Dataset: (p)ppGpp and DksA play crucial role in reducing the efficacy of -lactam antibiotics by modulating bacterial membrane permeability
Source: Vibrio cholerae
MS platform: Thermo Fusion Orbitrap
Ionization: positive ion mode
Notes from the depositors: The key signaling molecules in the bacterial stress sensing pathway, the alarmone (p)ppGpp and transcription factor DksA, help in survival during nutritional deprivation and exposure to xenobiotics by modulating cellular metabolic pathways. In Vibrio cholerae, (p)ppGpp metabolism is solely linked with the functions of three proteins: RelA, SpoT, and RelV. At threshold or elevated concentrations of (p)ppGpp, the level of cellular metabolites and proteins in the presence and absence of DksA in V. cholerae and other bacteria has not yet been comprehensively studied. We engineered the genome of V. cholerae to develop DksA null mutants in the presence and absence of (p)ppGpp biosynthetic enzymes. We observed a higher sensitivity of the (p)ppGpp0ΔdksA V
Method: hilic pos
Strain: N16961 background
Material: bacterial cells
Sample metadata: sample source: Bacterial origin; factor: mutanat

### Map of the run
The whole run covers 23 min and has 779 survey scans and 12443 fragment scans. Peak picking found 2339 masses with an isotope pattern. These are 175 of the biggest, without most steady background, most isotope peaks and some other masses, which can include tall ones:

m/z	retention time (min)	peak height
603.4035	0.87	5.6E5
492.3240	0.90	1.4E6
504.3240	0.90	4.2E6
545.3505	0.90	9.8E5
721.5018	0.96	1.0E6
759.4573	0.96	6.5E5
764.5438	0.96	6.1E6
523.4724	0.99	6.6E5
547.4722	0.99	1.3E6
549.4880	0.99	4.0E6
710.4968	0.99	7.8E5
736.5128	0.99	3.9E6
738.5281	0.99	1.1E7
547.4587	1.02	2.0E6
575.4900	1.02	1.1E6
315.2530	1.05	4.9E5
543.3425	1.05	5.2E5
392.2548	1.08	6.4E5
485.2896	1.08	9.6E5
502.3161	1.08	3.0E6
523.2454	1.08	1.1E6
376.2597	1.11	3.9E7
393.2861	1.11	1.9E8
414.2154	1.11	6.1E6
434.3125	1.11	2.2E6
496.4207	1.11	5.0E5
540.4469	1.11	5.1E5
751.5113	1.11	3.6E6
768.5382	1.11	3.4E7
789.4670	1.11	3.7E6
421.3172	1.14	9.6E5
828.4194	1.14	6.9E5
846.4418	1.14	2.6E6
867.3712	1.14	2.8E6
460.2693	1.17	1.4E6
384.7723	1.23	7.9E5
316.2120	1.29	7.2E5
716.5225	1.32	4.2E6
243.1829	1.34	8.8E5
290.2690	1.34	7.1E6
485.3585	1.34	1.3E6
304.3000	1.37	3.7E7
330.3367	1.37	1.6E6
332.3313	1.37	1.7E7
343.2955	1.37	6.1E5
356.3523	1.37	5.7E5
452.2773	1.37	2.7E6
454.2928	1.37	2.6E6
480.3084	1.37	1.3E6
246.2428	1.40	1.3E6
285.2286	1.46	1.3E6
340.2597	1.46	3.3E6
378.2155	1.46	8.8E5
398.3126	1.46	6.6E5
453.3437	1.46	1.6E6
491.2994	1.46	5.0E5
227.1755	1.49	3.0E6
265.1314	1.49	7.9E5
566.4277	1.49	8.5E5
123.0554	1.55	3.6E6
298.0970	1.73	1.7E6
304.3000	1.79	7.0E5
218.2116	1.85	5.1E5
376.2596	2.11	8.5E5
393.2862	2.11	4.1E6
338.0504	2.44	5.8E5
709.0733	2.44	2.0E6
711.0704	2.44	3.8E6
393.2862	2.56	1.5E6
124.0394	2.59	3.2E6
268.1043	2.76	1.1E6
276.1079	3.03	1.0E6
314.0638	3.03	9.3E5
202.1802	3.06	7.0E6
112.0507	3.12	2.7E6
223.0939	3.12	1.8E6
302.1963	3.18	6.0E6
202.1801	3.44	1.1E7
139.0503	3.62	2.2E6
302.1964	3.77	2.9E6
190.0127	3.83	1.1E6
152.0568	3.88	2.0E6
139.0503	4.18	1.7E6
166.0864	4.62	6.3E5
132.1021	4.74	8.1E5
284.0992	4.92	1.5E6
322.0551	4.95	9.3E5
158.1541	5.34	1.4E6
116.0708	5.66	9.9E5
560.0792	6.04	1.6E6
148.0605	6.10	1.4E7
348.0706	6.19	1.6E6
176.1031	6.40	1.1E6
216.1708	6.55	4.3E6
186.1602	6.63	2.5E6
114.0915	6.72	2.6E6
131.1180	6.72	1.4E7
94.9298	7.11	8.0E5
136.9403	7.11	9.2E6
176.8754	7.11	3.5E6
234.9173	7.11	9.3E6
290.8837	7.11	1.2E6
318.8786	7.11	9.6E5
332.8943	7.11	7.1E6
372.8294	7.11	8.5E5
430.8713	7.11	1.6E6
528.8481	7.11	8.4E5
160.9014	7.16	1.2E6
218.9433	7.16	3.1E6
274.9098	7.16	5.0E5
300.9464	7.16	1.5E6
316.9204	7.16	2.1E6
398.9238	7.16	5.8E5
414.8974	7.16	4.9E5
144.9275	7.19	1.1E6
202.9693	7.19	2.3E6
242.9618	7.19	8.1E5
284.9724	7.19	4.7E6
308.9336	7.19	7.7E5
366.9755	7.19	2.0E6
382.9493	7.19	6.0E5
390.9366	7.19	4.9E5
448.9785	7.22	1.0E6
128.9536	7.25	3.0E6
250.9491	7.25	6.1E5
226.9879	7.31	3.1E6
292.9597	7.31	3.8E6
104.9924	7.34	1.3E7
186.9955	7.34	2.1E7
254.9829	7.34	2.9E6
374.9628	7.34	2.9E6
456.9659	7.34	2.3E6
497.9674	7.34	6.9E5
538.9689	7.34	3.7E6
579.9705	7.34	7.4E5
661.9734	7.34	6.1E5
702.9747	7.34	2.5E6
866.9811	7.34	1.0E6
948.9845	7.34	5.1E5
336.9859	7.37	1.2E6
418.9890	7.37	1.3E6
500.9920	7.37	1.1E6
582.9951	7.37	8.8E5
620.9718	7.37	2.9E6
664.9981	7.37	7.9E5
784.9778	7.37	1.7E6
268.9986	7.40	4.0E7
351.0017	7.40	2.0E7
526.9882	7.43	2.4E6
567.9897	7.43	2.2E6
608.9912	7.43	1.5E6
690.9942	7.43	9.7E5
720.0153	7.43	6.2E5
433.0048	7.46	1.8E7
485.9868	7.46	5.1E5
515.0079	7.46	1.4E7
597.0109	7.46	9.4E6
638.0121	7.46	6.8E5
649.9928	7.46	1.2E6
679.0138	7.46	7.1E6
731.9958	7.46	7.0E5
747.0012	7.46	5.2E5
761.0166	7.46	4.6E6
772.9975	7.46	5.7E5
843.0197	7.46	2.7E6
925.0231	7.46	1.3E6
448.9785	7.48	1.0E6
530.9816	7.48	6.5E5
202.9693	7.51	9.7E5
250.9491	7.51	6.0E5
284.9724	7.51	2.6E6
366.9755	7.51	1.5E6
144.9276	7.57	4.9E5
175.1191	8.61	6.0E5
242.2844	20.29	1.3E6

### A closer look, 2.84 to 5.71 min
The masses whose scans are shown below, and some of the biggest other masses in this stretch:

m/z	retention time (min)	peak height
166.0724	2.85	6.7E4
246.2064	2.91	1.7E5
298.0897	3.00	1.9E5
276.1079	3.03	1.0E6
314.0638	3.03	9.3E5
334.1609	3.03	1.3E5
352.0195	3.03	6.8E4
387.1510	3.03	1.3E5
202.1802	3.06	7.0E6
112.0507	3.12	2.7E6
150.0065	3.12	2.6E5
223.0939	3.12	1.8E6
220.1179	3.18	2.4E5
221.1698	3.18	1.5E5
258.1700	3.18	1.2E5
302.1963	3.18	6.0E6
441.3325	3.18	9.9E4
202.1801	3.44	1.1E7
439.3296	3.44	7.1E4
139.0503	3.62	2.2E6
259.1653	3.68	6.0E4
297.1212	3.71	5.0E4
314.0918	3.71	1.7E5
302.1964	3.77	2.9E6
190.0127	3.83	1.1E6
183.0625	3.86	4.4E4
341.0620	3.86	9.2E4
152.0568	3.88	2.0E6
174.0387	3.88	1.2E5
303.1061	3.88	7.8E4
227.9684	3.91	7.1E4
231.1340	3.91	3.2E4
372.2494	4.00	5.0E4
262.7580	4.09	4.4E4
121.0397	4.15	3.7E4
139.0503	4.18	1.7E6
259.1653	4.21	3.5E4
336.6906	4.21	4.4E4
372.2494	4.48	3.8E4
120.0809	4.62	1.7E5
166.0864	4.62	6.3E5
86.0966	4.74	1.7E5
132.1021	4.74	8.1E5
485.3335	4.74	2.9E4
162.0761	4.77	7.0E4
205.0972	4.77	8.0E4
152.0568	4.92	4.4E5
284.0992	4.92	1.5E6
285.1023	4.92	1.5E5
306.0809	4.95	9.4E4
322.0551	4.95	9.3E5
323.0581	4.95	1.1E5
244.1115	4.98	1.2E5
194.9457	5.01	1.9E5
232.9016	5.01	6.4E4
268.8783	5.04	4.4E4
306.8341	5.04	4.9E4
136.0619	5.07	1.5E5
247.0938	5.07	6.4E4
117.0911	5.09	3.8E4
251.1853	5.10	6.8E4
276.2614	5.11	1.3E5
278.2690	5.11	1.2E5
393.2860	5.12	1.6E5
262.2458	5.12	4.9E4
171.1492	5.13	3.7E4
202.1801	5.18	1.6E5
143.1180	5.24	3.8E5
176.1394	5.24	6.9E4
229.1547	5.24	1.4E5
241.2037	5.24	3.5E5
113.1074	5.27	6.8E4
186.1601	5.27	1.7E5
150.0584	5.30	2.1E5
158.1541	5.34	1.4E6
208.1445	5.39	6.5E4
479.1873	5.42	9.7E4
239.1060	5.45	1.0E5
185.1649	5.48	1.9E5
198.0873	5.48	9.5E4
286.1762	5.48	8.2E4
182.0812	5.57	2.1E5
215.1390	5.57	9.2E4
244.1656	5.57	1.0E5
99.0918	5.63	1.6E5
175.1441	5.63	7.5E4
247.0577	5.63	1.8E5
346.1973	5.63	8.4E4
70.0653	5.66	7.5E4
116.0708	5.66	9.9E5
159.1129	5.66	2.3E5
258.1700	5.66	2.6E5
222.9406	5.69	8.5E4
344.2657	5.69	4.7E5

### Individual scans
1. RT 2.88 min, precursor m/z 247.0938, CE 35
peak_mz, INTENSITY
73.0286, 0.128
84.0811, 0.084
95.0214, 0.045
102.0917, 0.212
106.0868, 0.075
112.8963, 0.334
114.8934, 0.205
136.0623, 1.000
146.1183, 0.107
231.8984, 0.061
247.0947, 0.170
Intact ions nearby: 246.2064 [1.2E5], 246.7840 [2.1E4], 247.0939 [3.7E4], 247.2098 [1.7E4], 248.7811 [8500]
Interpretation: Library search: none. Formula: undetermined. The spectrum may be mixed.

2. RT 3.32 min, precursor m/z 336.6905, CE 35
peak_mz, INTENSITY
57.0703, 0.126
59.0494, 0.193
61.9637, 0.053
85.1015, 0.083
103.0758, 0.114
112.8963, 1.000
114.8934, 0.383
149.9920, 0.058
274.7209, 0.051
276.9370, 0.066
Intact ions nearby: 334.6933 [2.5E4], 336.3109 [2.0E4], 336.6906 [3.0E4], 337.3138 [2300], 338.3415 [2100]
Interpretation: Likely inorganic or metal-containing ion. (p = 0.80)

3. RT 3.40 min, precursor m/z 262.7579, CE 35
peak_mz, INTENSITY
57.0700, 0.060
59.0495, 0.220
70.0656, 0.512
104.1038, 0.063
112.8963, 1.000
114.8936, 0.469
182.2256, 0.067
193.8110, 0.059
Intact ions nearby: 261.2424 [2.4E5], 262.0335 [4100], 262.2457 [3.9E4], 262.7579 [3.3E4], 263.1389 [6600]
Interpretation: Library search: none. Formula: undetermined. The spectrum may be mixed.

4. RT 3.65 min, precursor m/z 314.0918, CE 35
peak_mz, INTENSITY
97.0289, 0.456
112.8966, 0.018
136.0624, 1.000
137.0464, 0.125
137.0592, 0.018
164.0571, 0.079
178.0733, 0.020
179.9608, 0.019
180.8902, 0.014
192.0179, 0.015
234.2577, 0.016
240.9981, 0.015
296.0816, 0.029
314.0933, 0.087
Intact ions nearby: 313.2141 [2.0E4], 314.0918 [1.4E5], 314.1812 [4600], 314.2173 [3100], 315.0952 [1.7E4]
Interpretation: [M+H]+ of C11H15N5O4S, probably 5'-Deoxy-5'-(methylsulfinyl)adenosine, C[S+]([O-])CC1OC(n2cnc3c(N)ncnc32)C(O)C1O. (p = 0.71).
Fragment ions:
- m/z 97.0289 C5H5O2+
- m/z 136.0624 C5H6N5+ protonated adenine
- m/z 137.0464 C5H5N4O+
- m/z 164.0571 C6H6N5O+
- m/z 314.0933 C11H16N5O4S+ (precursor)
Candidates for C11H15N5O4S [M+H]+, with the chance of each:
- 0.71 5'-Deoxy-5'-(methylsulfinyl)adenosine, C[S+]([O-])CC1OC(n2cnc3c(N)ncnc32)C(O)C1O
- 0.29 other

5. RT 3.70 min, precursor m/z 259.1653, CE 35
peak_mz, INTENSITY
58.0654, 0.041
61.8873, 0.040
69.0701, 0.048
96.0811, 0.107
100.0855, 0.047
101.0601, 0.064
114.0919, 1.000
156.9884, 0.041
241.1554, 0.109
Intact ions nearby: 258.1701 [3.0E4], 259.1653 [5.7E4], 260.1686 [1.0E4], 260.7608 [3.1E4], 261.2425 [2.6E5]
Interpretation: Likely formula C12H22N2O4 ([M+H]+, ion C12H23N2O4+). (p = 0.95).
Fragment ions:
- m/z 58.0654 C3H8N+
- m/z 69.0701 C5H9+
- m/z 96.0811 C6H10N+
- m/z 101.0601 C5H9O2+
- m/z 114.0919 C6H12NO+
- m/z 241.1554 C12H21N2O3+ (loss of H2O)
Candidates for C12H22N2O4 [M+H]+, with the chance of each:
- 0.15 NC(=O)CCCCCNC(=O)CCCCC(=O)O (in silico)
- 0.85 other

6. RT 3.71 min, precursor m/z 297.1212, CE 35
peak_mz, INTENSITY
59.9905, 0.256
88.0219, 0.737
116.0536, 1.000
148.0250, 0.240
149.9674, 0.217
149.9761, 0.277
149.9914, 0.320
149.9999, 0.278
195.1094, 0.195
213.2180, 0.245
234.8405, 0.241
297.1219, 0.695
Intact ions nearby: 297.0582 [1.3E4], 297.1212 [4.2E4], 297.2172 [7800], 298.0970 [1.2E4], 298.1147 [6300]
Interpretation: Comes out with scan 5, and together they fit one molecule, C12H22N2O4, as [M+H]+ there and [M+K]+ here. So this ion is probably C12H22KN2O4+.

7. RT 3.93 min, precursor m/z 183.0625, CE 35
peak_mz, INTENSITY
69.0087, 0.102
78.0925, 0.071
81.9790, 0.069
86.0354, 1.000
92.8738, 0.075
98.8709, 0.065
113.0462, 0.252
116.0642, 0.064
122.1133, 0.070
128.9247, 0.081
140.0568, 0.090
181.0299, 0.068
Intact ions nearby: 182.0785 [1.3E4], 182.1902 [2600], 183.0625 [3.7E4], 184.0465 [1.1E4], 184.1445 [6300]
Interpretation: Best ion formula, uncertain: C5H7N6O2+. This spectrum alone may not be enough to confirm it. (p = 0.81).
Fragment ions:
- m/z 69.0087 C2HN2O+

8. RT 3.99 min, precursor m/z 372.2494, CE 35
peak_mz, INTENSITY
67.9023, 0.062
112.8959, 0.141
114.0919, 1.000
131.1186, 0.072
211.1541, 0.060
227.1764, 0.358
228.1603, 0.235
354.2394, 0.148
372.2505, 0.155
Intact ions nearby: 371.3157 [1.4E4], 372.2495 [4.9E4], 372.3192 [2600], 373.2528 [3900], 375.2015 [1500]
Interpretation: Best ion formula, uncertain: C18H34N3O5+. (p = 0.68).
Fragment ions:
- m/z 114.0919 C6H12NO+
- m/z 131.1186 C6H15N2O+
- m/z 227.1764 C12H23N2O2+
- m/z 228.1603 C12H22NO3+
- m/z 354.2394 C18H32N3O4+ (loss of H2O)
- m/z 372.2505 C18H34N3O5+ (precursor)

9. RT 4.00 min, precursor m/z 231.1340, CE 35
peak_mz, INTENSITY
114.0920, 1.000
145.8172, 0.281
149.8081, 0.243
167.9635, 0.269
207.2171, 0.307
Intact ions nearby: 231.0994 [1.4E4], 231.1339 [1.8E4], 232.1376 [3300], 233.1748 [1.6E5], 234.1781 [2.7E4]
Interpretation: Best ion formula, uncertain: C10H19N2O4+. Some main peaks are unassigned, so the spectrum may be mixed.

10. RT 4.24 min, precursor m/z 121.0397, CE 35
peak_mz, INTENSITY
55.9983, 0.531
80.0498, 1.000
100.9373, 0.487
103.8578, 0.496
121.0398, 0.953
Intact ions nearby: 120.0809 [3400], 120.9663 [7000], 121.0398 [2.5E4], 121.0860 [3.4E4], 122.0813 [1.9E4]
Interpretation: The ion is C6H5N2O+. This scan alone may not settle the call. Some main peaks are unassigned, so the spectrum may be mixed. The spectrum may be mixed.

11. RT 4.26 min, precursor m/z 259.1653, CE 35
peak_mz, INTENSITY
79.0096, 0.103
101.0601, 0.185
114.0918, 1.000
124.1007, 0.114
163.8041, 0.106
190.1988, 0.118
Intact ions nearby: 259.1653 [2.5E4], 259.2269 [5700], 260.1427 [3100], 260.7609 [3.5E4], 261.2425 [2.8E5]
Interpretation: Best ion formula, uncertain: C12H23N2O4+. (p = 0.71).
Fragment ions:
- m/z 101.0601 C5H9O2+
- m/z 114.0918 C6H12NO+

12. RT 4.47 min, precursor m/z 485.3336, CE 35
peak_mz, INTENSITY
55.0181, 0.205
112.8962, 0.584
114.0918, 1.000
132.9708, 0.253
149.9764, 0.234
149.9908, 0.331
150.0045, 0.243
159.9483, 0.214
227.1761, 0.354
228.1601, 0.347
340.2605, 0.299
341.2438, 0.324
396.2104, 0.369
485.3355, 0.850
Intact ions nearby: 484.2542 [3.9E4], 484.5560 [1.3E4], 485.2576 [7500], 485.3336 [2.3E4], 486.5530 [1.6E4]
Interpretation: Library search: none. Formula: undetermined.

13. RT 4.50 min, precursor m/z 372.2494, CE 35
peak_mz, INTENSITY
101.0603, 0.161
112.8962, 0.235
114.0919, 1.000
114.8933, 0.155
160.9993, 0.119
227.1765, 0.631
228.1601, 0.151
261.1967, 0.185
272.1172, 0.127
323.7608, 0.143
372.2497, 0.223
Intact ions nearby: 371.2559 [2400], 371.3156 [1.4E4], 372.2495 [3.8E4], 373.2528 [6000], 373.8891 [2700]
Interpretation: Best ion formula, uncertain: C18H34N3O5+. (p = 0.68).
Fragment ions:
- m/z 101.0603 C5H9O2+
- m/z 114.0919 C6H12NO+
- m/z 227.1765 C12H23N2O2+
- m/z 228.1601 C12H22NO3+
- m/z 261.1967 C16H25N2O+
- m/z 372.2497 C18H34N3O5+ (precursor)

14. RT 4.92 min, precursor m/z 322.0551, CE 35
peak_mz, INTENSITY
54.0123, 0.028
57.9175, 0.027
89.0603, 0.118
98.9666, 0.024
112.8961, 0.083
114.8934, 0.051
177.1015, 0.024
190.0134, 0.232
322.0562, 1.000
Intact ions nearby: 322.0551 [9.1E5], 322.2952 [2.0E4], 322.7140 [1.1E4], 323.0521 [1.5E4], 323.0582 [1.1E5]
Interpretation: Likely formula C10H13N5O5 ([M+K]+, ion C10H13KN5O5+). (p = 0.93). Likely class: Purine nucleosides. This ion alone may not settle the call.
Fragment ions:
- m/z 89.0603 C4H9O2+
- m/z 177.1015 C8H11N5+•
- m/z 190.0134 C5H5KN5O+
- m/z 322.0562 C10H13KN5O5+ (precursor)

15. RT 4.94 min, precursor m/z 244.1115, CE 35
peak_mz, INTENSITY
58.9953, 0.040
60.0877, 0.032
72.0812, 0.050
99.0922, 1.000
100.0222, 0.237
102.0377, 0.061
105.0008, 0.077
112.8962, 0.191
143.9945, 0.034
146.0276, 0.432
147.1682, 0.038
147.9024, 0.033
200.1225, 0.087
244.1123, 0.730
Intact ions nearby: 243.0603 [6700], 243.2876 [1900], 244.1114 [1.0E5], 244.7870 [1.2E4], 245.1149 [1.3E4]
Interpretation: Best ion formula, uncertain: C10H18N3O2S+. (p = 0.81).
Fragment ions:
- m/z 72.0812 C4H10N+
- m/z 99.0922 C5H11N2+
- m/z 100.0222 C4H6NS+
- m/z 102.0377 C4H8NS+
- m/z 105.0008 C3H5O2S+
- m/z 146.0276 C5H8NO2S+ (loss of C5H10N2)
- m/z 200.1225 C9H18N3S+ (loss of CO2)
- m/z 244.1123 C10H18N3O2S+ (precursor)

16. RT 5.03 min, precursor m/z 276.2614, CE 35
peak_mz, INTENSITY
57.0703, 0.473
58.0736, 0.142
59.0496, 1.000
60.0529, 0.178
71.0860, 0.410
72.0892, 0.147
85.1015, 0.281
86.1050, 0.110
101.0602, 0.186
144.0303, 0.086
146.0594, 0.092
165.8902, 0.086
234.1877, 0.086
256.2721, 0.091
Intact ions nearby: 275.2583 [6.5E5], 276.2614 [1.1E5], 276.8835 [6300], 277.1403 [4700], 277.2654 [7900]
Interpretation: Likely formula C16H34O3 ([M+H]+, ion C16H35O3+). What was isolated is the M+1 isotope of that ion. (p = 0.92)

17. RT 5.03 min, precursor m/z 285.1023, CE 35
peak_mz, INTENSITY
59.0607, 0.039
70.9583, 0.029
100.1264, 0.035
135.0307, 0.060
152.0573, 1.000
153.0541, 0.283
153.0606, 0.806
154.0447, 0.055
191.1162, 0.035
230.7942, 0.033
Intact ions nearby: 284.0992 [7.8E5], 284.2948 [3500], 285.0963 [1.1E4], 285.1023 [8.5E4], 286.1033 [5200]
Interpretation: Likely formula C10H13N5O5 ([M+H]+, ion C10H14N5O5+). What was isolated is the M+1 isotope of that ion. (p = 0.91)

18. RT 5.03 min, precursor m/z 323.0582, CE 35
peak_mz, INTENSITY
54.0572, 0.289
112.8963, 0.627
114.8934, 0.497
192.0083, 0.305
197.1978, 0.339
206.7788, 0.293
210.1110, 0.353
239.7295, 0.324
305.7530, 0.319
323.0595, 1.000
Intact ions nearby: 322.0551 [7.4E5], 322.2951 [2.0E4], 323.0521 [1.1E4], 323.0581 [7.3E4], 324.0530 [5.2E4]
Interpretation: Likely inorganic or metal-containing ion. This scan alone may not settle the call. (p = 0.78)

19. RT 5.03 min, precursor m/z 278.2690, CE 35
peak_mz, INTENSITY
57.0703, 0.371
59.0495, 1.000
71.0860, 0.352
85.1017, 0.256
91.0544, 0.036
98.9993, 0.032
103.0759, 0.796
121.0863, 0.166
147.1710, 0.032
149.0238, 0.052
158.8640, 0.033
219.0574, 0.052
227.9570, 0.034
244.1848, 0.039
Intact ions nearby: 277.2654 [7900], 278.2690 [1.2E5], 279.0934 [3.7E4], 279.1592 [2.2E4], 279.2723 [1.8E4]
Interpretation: Tentatively 1-[2-(2-methoxyethoxy)ethoxy]decane, CCCCCCCCCCOCCOCCOC or a related isomer (C15H32O3, [M+NH4]+). (p = 0.52). Likely class: Organooxygen compounds.
Fragment ions:
- m/z 57.0703 C4H9+
- m/z 59.0495 C3H7O+
- m/z 71.0860 C5H11+
- m/z 85.1017 C6H13+
- m/z 103.0759 C5H11O2+
- m/z 121.0863 C5H13O3+

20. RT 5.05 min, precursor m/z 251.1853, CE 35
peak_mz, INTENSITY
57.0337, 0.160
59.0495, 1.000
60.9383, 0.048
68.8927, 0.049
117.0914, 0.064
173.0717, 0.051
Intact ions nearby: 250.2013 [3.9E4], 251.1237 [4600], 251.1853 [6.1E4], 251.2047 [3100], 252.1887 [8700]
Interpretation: Tentatively Tetrapropylene glycol, CC(O)COC(C)COC(C)COC(C)CO or a related isomer (C12H26O5, [M+H]+). (p = 0.51). Likely class: Organooxygen compounds.
Fragment ions:
- m/z 57.0337 C3H5O+
- m/z 59.0495 C3H7O+
- m/z 117.0914 C6H13O2+
Candidates for C12H26O5 [M+H]+, with the chance of each:
- 0.38 Tetrapropylene glycol, CC(O)COC(C)COC(C)COC(C)CO
- 0.07 CC(O)COCC(C)OC(C)COCC(C)O
- 0.06 1-[2-[2-(2-hydroxypropoxy)propoxy]propoxy]propan-2-ol, CC(O)COCC(C)OCC(C)OCC(C)O
- 0.04 3-[3-[3-(3-hydroxypropoxy)propoxy]propoxy]propan-1-ol, OCCCOCCCOCCCOCCCO
- 0.45 other

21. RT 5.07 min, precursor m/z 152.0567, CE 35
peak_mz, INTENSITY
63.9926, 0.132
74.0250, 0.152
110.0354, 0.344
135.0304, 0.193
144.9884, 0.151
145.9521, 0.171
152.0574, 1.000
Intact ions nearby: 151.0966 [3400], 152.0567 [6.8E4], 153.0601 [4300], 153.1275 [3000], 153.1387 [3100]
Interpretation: The ion is C5H6N5O+.

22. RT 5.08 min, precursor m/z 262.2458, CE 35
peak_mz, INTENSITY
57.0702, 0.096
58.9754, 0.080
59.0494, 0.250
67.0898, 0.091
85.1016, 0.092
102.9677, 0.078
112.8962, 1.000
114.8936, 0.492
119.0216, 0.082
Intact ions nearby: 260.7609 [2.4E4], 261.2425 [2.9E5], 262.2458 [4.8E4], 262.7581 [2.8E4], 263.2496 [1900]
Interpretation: The ion is C15H33O3+. What was isolated is the M+1 isotope of that ion.

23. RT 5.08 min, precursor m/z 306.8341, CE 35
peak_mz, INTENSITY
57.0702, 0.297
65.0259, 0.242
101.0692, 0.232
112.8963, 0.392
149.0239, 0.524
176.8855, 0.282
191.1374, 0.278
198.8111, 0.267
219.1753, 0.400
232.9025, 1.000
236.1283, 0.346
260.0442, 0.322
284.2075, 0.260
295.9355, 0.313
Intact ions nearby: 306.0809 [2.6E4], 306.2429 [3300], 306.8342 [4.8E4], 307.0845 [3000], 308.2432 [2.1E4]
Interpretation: Likely inorganic or metal-containing ion. This scan alone may not settle the call. (p = 0.78)

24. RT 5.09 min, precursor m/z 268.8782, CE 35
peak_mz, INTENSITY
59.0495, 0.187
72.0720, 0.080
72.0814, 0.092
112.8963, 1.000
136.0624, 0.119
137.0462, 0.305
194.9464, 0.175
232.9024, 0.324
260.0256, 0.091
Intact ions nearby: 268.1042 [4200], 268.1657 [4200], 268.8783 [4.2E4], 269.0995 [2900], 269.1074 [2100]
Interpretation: Likely inorganic or metal-containing ion. (p = 0.80)

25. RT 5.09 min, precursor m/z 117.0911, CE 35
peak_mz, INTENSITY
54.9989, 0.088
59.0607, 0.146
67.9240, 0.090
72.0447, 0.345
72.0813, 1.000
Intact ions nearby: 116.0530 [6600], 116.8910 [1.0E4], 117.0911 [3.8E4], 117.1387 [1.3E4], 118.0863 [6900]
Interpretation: Best ion formula, uncertain: C6H13O2+. May be an in-source fragment. Some main peaks are unassigned, so the spectrum may be mixed.

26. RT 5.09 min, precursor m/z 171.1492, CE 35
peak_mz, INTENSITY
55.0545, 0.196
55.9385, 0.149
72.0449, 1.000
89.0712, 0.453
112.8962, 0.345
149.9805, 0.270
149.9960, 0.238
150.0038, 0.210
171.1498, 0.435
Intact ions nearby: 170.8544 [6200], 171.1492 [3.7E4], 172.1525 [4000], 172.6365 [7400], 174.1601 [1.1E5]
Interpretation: Tentatively 3-Cyclohexyl-1,1-dimethylurea, CN(C)C(=O)NC1CCCCC1 (C9H18N2O, [M+H]+). (p = 0.57).
Fragment ions:
- m/z 55.0545 C4H7+
- m/z 72.0449 C3H6NO+ (loss of C6H13N)
- m/z 89.0712 C3H9N2O+ (loss of C6H10)
- m/z 171.1498 C9H19N2O+ (precursor)
Candidates for C9H18N2O [M+H]+, with the chance of each:
- 0.57 3-Cyclohexyl-1,1-dimethylurea, CN(C)C(=O)NC1CCCCC1
- 0.05 N,N,4,4,6-pentamethyl-5,6-dihydro-1,3-oxazin-2-amine, CC1CC(C)(C)N=C(N(C)C)O1
- 0.38 other

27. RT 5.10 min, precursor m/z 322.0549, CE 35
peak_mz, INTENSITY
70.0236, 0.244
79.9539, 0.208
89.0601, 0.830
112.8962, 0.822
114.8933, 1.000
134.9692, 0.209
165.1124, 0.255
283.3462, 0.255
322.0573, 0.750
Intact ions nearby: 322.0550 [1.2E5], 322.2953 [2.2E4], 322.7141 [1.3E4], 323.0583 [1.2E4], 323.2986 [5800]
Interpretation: The ion is C10H13KN5O5+. This ion alone may not settle the call. Some main peaks are unassigned, so the spectrum may be mixed.

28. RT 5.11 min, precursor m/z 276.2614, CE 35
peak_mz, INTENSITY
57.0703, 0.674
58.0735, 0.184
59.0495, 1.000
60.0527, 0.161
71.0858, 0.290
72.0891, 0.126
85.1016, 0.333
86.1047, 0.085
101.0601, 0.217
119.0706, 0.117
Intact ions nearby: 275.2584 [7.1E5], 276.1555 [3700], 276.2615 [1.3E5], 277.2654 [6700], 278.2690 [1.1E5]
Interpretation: Likely formula C16H34O3 ([M+H]+, ion C16H35O3+). What was isolated is the M+1 isotope of that ion. (p = 0.91)

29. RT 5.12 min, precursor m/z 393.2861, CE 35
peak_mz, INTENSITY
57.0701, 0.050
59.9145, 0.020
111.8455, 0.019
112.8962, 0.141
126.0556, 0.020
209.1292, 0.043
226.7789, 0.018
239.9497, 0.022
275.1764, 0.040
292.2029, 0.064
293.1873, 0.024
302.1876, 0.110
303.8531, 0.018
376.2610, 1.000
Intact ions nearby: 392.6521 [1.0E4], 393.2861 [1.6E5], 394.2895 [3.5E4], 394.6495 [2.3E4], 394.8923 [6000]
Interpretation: Tentatively CC(C)(C)C(=O)Nc1cc(NC(=O)C(C)(C)C)cc(NC(=O)C(C)(C)C)c1 or a related isomer (C21H33N3O3, [M+NH4]+). (p = 0.51). Likely class: Benzene and substituted derivatives.
Fragment ions:
- m/z 57.0701 C4H9+
- m/z 209.1292 C11H17N2O2+
- m/z 292.2029 C16H26N3O2+
- m/z 376.2610 C21H34N3O3+ (loss of NH3)
Candidates for C21H33N3O3 [M+NH4]+, with the chance of each:
- 0.36 CC(C)(C)C(=O)Nc1cc(NC(=O)C(C)(C)C)cc(NC(=O)C(C)(C)C)c1
- 0.64 other

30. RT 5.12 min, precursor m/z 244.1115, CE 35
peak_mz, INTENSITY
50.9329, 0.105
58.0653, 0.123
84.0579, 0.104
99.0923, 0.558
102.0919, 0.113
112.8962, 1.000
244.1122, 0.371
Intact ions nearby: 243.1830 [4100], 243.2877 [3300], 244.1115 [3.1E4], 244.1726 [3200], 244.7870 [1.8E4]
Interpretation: Best ion formula, uncertain: C10H18N3O2S+. This scan alone may not settle the call.

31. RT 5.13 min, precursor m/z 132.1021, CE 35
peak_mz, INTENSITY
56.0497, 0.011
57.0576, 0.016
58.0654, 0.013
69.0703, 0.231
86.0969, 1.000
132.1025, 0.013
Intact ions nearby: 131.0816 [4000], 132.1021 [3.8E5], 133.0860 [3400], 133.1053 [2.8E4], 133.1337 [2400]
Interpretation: Likely formula C6H13NO2 ([M+H]+, ion C6H14NO2+). (p = 0.86).
Fragment ions:
- m/z 69.0703 C5H9+ (loss of CH5NO2)
- m/z 86.0969 C5H12N+ (loss of CH2O2)
- m/z 132.1025 C6H14NO2+ (precursor)
Candidates for C6H13NO2 [M+H]+, with the chance of each:
- 0.37 Isoleucine, CCC(C)C(N)C(=O)O
- 0.08 Leucine, CC(C)CC(N)C(=O)O
- 0.06 Norleucine, CCCCC(N)C(=O)O
- 0.49 other

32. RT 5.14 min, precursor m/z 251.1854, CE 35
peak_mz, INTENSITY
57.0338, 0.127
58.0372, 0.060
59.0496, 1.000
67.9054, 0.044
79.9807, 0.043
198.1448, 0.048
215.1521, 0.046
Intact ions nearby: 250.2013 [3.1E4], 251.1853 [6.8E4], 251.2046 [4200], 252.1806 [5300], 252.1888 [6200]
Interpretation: Tentatively Tetrapropylene glycol, CC(O)COC(C)COC(C)COC(C)CO (C12H26O5, [M+H]+). (p = 0.65). Likely class: Organooxygen compounds.
Fragment ions:
- m/z 57.0338 C3H5O+
- m/z 59.0496 C3H7O+
Candidates for C12H26O5 [M+H]+, with the chance of each:
- 0.65 Tetrapropylene glycol, CC(O)COC(C)COC(C)COC(C)CO
- 0.05 CC(O)COC(C)COCC(C)OCC(C)O
- 0.30 other

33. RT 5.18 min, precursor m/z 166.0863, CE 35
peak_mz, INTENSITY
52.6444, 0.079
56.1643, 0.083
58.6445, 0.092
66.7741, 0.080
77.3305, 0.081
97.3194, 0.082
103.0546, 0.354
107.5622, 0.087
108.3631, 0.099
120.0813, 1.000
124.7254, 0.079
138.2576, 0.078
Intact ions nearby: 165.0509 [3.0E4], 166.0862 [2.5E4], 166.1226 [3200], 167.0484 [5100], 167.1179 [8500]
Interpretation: Likely formula C9H11NO2 ([M+H]+, ion C9H12NO2+). This scan alone may not settle the call. (p = 0.85).
Fragment ions:
- m/z 103.0546 C8H7+ (loss of CH5NO2)
- m/z 120.0813 C8H10N+ (loss of CH2O2)
Candidates for C9H11NO2 [M+H]+, with the chance of each:
- 0.33 Phenylalanine, NC(Cc1ccccc1)C(=O)O
- 0.04 Atrolactamide, CC(O)(C(N)=O)c1ccccc1
- 0.63 other

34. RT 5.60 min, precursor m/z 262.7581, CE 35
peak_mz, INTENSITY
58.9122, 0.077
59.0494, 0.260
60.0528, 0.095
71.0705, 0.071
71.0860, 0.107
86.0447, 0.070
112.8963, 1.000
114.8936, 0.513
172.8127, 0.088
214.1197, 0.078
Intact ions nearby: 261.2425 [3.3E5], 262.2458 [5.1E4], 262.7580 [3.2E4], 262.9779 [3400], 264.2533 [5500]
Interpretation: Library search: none. Formula: undetermined. The spectrum may be mixed.

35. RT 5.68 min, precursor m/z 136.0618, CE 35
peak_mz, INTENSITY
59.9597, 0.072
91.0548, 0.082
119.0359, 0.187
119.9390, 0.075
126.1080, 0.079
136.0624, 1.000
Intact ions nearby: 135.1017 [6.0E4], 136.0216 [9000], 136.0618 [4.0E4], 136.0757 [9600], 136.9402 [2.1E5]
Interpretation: The ion is C5H6N5+.

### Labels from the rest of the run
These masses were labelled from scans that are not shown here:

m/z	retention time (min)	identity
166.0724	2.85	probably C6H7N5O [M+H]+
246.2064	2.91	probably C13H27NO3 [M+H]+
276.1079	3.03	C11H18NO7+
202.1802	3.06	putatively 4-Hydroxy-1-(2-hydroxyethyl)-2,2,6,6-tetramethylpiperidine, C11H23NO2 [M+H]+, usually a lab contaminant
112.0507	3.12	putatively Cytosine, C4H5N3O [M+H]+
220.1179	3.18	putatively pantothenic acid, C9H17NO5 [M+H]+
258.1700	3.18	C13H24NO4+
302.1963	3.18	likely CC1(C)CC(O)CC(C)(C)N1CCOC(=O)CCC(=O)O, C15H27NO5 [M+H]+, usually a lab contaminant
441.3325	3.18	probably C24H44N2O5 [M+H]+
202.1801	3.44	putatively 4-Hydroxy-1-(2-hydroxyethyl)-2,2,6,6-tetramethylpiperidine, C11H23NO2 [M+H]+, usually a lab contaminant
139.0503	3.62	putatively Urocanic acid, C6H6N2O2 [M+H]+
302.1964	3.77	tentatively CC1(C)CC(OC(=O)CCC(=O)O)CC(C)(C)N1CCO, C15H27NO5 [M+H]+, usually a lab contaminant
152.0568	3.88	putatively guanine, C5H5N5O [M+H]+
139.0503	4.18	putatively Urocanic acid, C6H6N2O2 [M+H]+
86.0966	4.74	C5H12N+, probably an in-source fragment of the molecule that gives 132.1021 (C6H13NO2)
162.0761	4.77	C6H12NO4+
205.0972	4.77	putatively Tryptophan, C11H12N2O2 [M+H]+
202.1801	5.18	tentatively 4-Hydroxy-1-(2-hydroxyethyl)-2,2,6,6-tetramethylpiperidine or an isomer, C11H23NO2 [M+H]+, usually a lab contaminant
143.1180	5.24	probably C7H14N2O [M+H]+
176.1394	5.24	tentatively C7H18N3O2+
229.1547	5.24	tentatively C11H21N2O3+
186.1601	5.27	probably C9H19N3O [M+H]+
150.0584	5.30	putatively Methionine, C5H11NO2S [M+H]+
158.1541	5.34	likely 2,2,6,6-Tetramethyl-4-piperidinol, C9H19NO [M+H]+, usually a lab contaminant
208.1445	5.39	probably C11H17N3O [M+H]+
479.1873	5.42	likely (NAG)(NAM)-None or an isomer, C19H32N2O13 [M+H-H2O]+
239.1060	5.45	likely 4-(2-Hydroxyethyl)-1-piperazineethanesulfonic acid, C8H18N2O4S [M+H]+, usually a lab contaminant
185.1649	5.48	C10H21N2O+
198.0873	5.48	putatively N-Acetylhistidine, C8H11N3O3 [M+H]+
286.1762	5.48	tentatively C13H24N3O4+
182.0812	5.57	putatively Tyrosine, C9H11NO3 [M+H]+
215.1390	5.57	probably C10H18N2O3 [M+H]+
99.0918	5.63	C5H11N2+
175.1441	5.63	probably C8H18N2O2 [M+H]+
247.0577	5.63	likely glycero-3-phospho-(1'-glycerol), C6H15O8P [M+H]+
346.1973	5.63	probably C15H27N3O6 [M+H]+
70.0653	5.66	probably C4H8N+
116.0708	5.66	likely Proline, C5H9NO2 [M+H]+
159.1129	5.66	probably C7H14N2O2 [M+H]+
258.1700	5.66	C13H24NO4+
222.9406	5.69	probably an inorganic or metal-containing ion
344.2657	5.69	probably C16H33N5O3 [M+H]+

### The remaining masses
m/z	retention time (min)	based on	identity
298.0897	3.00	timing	probably [M+Na]+ of the molecule that gives 276.1079 (C11H17NO7)
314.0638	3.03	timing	probably [M+K]+ of the molecule that gives 276.1079 (C11H17NO7)
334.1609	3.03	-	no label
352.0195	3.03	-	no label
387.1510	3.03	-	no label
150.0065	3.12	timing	probably [M+K]+ of the molecule that gives 112.0507 (putatively Cytosine)
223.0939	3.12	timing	probably [2M+H]+ of the molecule that gives 112.0507 (putatively Cytosine)
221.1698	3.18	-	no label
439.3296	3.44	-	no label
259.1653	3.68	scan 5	probably C12H22N2O4 [M+H]+
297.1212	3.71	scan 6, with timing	probably [M+K]+ of the molecule that gives 259.1653 (C12H22N2O4)
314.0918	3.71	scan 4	likely 5'-Deoxy-5'-(methylsulfinyl)adenosine, C11H15N5O4S [M+H]+
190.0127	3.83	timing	probably [M+K]+ of the molecule that gives 152.0568 (putatively guanine)
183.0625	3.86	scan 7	tentatively C5H7N6O2+
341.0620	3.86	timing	probably [2M+K]+ of the molecule that gives 152.0568 (putatively guanine)
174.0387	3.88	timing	probably [M+Na]+ of the molecule that gives 152.0568 (putatively guanine)
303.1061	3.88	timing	probably [2M+H]+ of the molecule that gives 152.0568 (putatively guanine)
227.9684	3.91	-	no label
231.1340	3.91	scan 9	tentatively C10H19N2O4+ (the spectrum may be mixed)
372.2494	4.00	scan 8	tentatively C18H34N3O5+
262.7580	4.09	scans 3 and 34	no label
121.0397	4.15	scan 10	probably C6H5N2O+ (the spectrum may be mixed)
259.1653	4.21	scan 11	tentatively C12H23N2O4+
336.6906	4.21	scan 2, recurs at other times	probably an inorganic or metal-containing ion (perhaps background, or a peak's tail)
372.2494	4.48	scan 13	tentatively C18H34N3O5+
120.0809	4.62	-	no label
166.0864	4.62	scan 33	probably C9H11NO2 [M+H]+
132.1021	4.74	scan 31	probably C6H13NO2 [M+H]+
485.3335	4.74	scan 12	no label
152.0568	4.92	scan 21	probably C5H6N5O+
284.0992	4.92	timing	probably [M+H]+ of the molecule that gives 322.0551 (C10H13N5O5)
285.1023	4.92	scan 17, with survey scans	probably an isotope peak of 284.0992
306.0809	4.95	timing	probably [M+Na]+ of the molecule that gives 322.0551 (C10H13N5O5)
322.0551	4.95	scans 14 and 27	probably C10H13N5O5 [M+K]+
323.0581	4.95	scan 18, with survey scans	probably an isotope peak of 322.0551
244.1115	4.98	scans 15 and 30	tentatively C10H18N3O2S+
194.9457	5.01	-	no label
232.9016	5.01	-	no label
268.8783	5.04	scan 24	probably an inorganic or metal-containing ion
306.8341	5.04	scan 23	probably an inorganic or metal-containing ion
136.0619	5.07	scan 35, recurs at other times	probably C5H6N5+ (perhaps background, or a peak's tail)
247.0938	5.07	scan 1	no label
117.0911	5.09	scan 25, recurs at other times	tentatively C6H13O2+ (the spectrum may be mixed) (perhaps background, or a peak's tail)
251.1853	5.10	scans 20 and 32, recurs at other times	tentatively Tetrapropylene glycol or an isomer, C12H26O5 [M+H]+, usually a lab contaminant (perhaps background, or a peak's tail)
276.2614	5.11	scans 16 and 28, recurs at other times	perhaps an isotope peak of C16H35O3+ (perhaps background, or a peak's tail)
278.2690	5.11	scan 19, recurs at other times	tentatively 1-[2-(2-methoxyethoxy)ethoxy]decane or an isomer, C15H32O3 [M+NH4]+, usually a lab contaminant (perhaps background, or a peak's tail)
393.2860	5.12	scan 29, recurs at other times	tentatively CC(C)(C)C(=O)Nc1cc(NC(=O)C(C)(C)C)cc(NC(=O)C(C)(C)C)c1 or an isomer, C21H33N3O3 [M+NH4]+, usually a lab contaminant (perhaps background, or a peak's tail)
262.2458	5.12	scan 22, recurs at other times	perhaps an isotope peak of C15H33O3+ (perhaps background, or a peak's tail)
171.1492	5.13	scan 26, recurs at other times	tentatively 3-Cyclohexyl-1,1-dimethylurea, C9H18N2O [M+H]+ (perhaps background, or a peak's tail)
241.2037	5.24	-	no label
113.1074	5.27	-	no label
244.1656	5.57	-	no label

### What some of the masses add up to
- At 3.03 min, 3 masses probably come from one molecule, C11H17NO7: 276.1079 [M+H]+, 298.0897 [M+Na]+ and 314.0638 [M+K]+.
- At 3.12 min, 3 masses probably come from one molecule, putatively Cytosine (C4H5N3O): 112.0507 [M+H]+, 150.0065 [M+K]+ and 223.0939 [2M+H]+.
- At 3.68 min, 2 masses probably come from one molecule, C12H22N2O4: 259.1653 [M+H]+ and 297.1212 [M+K]+.
- At 3.88 min, 5 masses probably come from one molecule, putatively guanine (C5H5N5O): 152.0568 [M+H]+, 174.0387 [M+Na]+, 190.0127 [M+K]+, 303.1061 [2M+H]+ and 341.0620 [2M+K]+.
- At 4.74 min, 2 masses probably come from one molecule, C6H13NO2: 132.1021 [M+H]+ and 86.0966 fragment.
- At 4.95 min, 3 masses probably come from one molecule, C10H13N5O5: 322.0551 [M+K]+, 284.0992 [M+H]+ and 306.0809 [M+Na]+.